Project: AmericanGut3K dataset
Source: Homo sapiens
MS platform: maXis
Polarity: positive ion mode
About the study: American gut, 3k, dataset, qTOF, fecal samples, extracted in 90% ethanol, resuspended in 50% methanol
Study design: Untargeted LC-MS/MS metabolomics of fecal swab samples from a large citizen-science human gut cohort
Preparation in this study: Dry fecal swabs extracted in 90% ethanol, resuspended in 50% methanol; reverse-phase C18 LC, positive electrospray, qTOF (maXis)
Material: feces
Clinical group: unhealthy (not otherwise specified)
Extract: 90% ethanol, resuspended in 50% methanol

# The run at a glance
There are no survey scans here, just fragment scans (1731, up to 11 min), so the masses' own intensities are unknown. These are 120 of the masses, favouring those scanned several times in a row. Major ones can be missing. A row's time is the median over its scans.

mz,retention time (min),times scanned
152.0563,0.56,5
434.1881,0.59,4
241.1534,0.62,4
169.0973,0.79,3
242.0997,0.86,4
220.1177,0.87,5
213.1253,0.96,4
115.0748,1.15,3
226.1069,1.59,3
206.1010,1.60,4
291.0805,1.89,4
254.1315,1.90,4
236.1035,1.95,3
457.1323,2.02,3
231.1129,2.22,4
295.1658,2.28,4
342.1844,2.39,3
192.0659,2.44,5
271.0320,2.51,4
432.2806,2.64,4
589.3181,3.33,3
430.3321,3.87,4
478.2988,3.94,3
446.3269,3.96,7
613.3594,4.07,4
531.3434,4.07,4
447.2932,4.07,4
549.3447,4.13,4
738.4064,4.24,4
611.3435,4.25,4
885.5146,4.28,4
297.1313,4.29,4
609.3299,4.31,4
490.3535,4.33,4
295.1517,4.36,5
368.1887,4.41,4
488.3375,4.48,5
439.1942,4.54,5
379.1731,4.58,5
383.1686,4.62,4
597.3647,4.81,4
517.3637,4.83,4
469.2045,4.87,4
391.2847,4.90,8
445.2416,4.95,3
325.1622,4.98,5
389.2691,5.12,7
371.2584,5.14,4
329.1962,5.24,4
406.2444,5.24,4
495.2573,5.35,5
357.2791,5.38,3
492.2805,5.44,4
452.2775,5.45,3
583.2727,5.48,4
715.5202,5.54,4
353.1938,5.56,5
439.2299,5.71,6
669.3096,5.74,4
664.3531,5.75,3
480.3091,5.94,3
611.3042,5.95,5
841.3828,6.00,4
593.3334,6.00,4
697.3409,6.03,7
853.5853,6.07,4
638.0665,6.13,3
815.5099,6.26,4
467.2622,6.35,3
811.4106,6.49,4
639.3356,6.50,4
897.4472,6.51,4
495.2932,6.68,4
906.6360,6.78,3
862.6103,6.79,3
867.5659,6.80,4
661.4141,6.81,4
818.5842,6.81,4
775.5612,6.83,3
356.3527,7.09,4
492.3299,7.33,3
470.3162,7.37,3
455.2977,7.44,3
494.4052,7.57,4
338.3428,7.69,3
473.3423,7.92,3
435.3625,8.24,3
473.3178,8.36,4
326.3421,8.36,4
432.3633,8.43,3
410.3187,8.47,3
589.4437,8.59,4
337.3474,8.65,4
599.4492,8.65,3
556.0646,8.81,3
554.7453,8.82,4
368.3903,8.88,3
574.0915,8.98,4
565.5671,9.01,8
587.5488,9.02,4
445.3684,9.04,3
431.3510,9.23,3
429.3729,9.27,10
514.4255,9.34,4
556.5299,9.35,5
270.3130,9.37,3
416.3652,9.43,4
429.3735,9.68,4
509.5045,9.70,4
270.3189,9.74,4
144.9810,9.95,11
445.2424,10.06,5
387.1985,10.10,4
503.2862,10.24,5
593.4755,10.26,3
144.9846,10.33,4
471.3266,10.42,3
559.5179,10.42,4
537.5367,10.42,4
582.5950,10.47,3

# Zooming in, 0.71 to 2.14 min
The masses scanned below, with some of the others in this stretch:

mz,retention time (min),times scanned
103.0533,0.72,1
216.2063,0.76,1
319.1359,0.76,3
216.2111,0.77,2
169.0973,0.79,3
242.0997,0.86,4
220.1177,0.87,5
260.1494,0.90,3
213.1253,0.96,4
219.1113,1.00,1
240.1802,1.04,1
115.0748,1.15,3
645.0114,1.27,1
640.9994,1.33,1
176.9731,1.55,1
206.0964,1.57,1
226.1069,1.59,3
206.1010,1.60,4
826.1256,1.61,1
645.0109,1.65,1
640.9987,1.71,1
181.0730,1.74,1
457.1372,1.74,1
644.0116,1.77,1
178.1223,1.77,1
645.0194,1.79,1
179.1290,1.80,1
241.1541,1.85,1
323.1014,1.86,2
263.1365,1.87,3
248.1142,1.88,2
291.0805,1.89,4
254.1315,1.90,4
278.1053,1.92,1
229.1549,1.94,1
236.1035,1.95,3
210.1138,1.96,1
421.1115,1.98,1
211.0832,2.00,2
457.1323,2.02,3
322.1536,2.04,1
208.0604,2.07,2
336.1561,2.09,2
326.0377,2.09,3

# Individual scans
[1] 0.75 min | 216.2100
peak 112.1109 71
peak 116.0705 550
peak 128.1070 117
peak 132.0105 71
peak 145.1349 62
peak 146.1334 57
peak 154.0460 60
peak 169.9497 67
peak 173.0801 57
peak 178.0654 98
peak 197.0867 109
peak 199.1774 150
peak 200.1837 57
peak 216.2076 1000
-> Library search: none. Formula: undetermined.

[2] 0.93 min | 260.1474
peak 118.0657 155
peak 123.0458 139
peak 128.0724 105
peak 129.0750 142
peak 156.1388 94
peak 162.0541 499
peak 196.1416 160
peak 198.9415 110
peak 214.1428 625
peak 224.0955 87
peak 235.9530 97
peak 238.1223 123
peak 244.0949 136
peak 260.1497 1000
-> Ion formula probably C12H22NO5+. This scan alone may not settle the call.

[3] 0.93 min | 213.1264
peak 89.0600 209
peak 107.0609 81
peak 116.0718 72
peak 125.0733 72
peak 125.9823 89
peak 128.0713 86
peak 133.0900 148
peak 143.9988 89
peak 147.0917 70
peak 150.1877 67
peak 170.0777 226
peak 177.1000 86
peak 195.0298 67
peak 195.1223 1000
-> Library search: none. Formula: undetermined.

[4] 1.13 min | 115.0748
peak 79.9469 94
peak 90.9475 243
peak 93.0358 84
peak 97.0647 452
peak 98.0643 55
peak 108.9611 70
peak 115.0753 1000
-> Ion C6H11O2+, likely [M+H]+ of C6H10O2; structure open.

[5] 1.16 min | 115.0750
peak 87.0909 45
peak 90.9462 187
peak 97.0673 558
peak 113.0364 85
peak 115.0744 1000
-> Composition C6H11O2+; not identified further. This scan alone may not settle the call.

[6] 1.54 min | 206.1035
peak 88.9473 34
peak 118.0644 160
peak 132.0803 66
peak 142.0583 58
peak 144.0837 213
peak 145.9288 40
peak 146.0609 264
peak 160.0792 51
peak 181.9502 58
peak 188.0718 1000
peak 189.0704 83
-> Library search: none. Formula: undetermined. Small ions: 132.0803 C9H10N+.

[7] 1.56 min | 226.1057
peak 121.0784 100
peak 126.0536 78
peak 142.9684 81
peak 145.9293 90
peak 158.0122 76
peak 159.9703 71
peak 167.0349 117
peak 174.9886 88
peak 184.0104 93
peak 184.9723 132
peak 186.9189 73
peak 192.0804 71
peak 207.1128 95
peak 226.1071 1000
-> Ion formula probably C11H16NO4+. This scan alone may not settle the call.

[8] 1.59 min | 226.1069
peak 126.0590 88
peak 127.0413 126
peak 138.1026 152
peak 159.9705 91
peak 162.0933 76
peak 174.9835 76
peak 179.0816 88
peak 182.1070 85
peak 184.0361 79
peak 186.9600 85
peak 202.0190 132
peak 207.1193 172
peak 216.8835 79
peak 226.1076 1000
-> Ion formula probably C11H16NO4+. Another ion of the same compound would help confirm this.

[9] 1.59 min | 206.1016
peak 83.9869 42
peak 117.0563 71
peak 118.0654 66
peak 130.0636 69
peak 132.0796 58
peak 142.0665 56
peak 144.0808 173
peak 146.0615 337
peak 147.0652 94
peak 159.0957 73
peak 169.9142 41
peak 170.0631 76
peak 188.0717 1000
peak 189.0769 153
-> Ion formula probably C11H13N2O2+. What was isolated is the M+1 isotope of that ion.

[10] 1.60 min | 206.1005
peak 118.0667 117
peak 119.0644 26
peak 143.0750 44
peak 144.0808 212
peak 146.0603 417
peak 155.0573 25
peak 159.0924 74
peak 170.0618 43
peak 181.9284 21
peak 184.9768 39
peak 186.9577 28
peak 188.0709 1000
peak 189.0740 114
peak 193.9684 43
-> [M+H]+ of C11H12N2O2, probably Tryptophan, NC(Cc1c[nH]c2ccccc12)C(=O)O. What was isolated is the M+1 isotope of that ion.

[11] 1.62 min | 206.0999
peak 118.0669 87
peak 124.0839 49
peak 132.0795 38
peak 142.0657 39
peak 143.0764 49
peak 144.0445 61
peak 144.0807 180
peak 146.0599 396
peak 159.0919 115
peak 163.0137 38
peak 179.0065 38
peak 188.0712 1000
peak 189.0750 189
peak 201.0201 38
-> [M+H]+ of C11H12N2O2, probably Tryptophan, NC(Cc1c[nH]c2ccccc12)C(=O)O. What was isolated is the M+1 isotope of that ion.

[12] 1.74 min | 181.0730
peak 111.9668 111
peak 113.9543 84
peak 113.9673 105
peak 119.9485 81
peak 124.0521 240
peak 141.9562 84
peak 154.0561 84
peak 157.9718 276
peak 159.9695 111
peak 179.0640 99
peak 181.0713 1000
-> Ion formula probably C7H9N4O2+. This scan alone may not settle the call.

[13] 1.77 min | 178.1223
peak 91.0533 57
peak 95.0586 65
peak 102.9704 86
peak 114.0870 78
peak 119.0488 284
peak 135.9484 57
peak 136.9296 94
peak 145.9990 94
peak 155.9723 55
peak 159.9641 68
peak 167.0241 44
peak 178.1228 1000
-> Composition C11H16NO+; not identified further.

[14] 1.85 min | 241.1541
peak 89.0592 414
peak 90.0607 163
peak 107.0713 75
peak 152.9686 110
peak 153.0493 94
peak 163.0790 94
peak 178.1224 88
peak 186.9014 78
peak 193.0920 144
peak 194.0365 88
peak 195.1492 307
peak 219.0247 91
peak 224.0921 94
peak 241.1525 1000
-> Ion formula probably C12H21N2O3+.

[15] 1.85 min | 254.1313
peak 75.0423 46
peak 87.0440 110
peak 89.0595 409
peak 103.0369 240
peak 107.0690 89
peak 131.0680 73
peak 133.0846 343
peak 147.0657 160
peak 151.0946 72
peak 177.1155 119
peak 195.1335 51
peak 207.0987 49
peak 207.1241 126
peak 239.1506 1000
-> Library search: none. Formula: undetermined.

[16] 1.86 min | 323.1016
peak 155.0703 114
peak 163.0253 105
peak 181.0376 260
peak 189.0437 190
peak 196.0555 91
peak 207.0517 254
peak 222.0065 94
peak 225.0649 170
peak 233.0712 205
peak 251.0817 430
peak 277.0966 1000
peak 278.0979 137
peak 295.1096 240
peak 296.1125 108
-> Ion C18H15N2O4+, likely [M+H]+ of C18H14N2O4; structure open. This scan alone may not settle the call.

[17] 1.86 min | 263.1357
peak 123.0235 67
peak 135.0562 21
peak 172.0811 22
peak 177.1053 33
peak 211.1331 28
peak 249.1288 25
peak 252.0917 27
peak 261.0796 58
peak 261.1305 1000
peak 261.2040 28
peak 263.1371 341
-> Ion formula probably C12H20N2NaO3+. Another ion of the same compound would help confirm this.

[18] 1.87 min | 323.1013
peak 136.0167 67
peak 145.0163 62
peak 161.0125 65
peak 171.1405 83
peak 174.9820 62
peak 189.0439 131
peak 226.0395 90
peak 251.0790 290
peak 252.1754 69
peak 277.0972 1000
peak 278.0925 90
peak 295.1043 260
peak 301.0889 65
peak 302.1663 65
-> Ion C18H15N2O4+, likely [M+H]+ of C18H14N2O4; structure open. This scan alone may not settle the call.

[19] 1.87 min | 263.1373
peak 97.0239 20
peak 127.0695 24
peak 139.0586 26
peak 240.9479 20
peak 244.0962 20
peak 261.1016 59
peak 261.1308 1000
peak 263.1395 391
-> Ion formula probably C12H20N2NaO3+. Another ion of the same compound would help confirm this.

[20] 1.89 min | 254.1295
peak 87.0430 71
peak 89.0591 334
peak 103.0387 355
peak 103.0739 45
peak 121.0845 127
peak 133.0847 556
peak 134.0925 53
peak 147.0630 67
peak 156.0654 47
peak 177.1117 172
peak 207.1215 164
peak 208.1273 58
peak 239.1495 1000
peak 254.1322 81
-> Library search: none. Formula: undetermined.

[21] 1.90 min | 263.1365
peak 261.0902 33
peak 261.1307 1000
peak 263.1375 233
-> Ion formula probably C12H20N2NaO3+. Another ion of the same compound would help confirm this.

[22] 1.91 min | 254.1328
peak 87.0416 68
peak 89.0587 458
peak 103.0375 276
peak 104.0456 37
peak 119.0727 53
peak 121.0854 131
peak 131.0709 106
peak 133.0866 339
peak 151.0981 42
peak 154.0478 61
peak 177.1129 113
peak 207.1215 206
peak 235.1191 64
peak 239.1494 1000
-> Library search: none. Formula: undetermined. Small ions: 121.0854 C5H13O3+, 89.0587 C4H9O2+.

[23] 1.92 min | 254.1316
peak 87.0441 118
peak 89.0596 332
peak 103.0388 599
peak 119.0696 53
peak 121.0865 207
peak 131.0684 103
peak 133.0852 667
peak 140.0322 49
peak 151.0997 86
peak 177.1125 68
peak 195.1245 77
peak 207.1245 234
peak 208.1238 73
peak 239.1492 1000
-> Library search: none. Formula: undetermined.

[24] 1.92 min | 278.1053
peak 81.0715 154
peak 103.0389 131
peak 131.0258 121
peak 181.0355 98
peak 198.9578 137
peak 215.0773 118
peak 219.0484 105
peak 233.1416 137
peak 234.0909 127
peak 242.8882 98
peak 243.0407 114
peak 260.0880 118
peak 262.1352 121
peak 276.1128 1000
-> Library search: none. Formula: undetermined. Small ions: 103.0389 C4H7O3+.

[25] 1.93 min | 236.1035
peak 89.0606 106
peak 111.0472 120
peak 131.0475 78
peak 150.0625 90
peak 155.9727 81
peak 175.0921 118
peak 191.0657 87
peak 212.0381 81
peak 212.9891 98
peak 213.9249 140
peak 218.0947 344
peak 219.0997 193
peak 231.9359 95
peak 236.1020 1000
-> Ion formula probably C11H14N3O3+. This scan alone may not settle the call.

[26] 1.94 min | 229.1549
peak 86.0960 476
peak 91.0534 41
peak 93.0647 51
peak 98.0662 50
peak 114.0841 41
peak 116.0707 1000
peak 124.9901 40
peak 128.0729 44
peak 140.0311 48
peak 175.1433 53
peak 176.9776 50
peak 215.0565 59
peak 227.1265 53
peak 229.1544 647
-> [M+H]+ of C11H20N2O3; a weak lead is H-Ile-Pro-OH, CCC(C)C(N)C(=O)N1CCCC1C(=O)O or something close to it.
Ranked candidates for C11H20N2O3 [M+H]+: H-Ile-Pro-OH, CCC(C)C(N)C(=O)N1CCCC1C(=O)O, p=22% | Leucylproline, CC(C)CC(N)C(=O)N1CCCC1C(=O)O, p=11% | something else, p=67%

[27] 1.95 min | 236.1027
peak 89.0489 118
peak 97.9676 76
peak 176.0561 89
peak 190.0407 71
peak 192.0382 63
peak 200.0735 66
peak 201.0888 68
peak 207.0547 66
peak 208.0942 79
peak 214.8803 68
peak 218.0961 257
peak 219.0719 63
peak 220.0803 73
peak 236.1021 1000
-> Ion formula probably C11H14N3O3+. This scan alone may not settle the call.

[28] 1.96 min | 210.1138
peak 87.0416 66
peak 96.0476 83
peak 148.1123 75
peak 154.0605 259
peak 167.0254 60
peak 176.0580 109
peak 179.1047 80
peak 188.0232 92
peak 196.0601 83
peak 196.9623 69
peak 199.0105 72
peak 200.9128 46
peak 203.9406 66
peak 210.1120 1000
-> Ion formula probably C11H16NO3+. This scan alone may not settle the call.

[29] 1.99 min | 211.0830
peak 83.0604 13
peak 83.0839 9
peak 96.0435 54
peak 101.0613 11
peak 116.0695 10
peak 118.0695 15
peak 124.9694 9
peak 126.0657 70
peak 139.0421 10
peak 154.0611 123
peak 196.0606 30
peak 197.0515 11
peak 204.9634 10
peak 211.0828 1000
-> [M+H]+ of C8H10N4O3; a weak lead is 1,3,7-trimethyluric acid, Cn1c(=O)c2c(nc(O)n2C)n(C)c1=O or something close to it. This scan alone may not settle the call.
Ranked candidates for C8H10N4O3 [M+H]+: 1,3,7-trimethyluric acid, Cn1c(=O)c2c(nc(O)n2C)n(C)c1=O, p=28% | 1,7,9-trimethyl-3H-purine-2,6,8-trione, Cn1c(=O)[nH]c2c(c1=O)n(C)c(=O)n2C, p=8% | 1,3,9-trimethyluric acid, Cn1c(=O)c2[nH]c(=O)n(C)c2n(C)c1=O, p=5% | 8-methoxy-3,7-dimethylpurine-2,6-dione, COc1nc2c(c(O)nc(=O)n2C)n1C (in silico), p=4% | 2-methoxy-1,7-dimethyl-9H-purine-6,8-dione, COc1nc2nc(O)n(C)c2c(=O)n1C (in silico), p=4% | something else, p=51%

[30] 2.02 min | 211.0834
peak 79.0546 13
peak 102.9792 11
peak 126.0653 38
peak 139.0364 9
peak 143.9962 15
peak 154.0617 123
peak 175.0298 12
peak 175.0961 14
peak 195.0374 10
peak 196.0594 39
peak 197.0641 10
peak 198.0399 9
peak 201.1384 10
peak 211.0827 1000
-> [M+H]+ of C8H10N4O3; best candidate, uncertain: 1,3,7-trimethyluric acid, Cn1c(=O)c2c(nc(O)n2C)n(C)c1=O.
Ranked candidates for C8H10N4O3 [M+H]+: 1,3,7-trimethyluric acid, Cn1c(=O)c2c(nc(O)n2C)n(C)c1=O, p=58% | 1,7,9-trimethyl-3H-purine-2,6,8-trione, Cn1c(=O)[nH]c2c(c1=O)n(C)c(=O)n2C, p=17% | 1,3,9-trimethyluric acid, Cn1c(=O)c2[nH]c(=O)n(C)c2n(C)c1=O, p=9% | something else, p=16%

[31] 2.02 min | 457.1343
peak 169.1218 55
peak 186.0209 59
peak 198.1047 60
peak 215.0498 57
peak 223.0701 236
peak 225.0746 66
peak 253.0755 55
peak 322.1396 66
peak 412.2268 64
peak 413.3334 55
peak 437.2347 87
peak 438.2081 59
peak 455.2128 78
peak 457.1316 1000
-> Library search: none. Formula: undetermined.

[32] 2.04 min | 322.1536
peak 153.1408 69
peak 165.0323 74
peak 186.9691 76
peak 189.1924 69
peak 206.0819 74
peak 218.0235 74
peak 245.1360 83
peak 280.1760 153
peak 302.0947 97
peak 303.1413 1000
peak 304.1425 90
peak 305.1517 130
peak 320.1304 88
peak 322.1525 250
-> Ion formula probably C19H20N3O2+. This scan alone may not settle the call.

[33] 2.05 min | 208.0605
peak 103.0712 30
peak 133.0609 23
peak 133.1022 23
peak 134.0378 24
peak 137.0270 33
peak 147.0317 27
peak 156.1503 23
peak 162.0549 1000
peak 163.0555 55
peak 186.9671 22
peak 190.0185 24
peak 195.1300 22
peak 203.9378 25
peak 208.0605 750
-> Ion C10H10NO4+, likely [M+H]+ of C10H9NO4; structure open. This scan alone may not settle the call.
Ranked candidates for C10H9NO4 [M+H]+: 2-(6-hydroxy-2-oxo-1,3-dihydroindol-3-yl)acetic acid, O=C(O)CC1C(=O)Nc2cc(O)ccc21, p=7% | 2-(7-hydroxy-2-oxo-1,3-dihydroindol-3-yl)acetic acid, O=C(O)CC1C(=O)Nc2c(O)cccc21, p=6% | 2-(5-hydroxy-2-oxo-1,3-dihydroindol-3-yl)acetic acid, O=C(O)CC1C(=O)Nc2ccc(O)cc21 (in silico), p=4% | something else, p=83%

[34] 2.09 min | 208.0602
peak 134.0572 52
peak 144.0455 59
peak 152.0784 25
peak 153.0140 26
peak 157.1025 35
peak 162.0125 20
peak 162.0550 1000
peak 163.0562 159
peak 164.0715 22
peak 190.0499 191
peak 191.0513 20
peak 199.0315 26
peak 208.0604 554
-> Ion C10H10NO4+, likely [M+H]+ of C10H9NO4; structure open. This scan alone may not settle the call.

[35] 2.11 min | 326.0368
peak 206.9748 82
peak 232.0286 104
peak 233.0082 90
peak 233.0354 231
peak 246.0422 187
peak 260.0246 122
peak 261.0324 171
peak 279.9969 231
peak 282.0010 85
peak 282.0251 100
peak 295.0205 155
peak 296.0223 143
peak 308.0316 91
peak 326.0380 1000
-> Ion formula probably C11H12N5O3S2+.

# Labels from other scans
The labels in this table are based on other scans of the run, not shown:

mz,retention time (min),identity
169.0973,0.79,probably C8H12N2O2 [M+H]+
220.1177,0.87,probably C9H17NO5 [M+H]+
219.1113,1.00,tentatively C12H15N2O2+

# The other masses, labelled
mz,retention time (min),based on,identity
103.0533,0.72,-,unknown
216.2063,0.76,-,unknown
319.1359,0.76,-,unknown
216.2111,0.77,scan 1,unknown
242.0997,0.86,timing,probably [M+Na]+ of the molecule that gives 220.1177 (C9H17NO5)
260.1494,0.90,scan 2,tentatively C12H22NO5+
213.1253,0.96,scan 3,unknown
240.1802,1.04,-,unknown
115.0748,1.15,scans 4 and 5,probably C6H10O2 [M+H]+
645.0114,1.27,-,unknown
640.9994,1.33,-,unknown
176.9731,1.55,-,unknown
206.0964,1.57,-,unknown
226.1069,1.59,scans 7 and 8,tentatively C11H16NO4+
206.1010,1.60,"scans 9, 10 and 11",perhaps an isotope peak of C11H13N2O2+
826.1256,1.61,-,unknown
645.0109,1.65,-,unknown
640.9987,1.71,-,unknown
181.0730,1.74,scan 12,tentatively C7H9N4O2+
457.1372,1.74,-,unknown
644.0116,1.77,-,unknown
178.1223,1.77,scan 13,probably C11H16NO+
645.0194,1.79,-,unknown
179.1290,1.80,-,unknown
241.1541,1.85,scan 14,tentatively C12H21N2O3+
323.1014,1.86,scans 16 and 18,probably C18H14N2O4 [M+H]+
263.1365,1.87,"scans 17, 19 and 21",tentatively C12H20N2NaO3+
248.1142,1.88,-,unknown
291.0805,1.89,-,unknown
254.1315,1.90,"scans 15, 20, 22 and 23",unknown
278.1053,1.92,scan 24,unknown
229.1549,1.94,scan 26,"tentatively H-Ile-Pro-OH or an isomer, C11H20N2O3 [M+H]+"
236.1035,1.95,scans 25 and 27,tentatively C11H14N3O3+
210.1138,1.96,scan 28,tentatively C11H16NO3+
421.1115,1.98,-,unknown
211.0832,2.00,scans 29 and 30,"tentatively 1,3,7-trimethyluric acid or an isomer, C8H10N4O3 [M+H]+"
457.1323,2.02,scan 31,unknown
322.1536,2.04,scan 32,tentatively C19H20N3O2+
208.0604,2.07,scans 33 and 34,probably C10H9NO4 [M+H]+
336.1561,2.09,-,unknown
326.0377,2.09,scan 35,tentatively C11H12N5O3S2+

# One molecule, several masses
- At 0.87 min, 2 masses probably come from one molecule, C9H17NO5: 220.1177 [M+H]+ and 242.0997 [M+Na]+.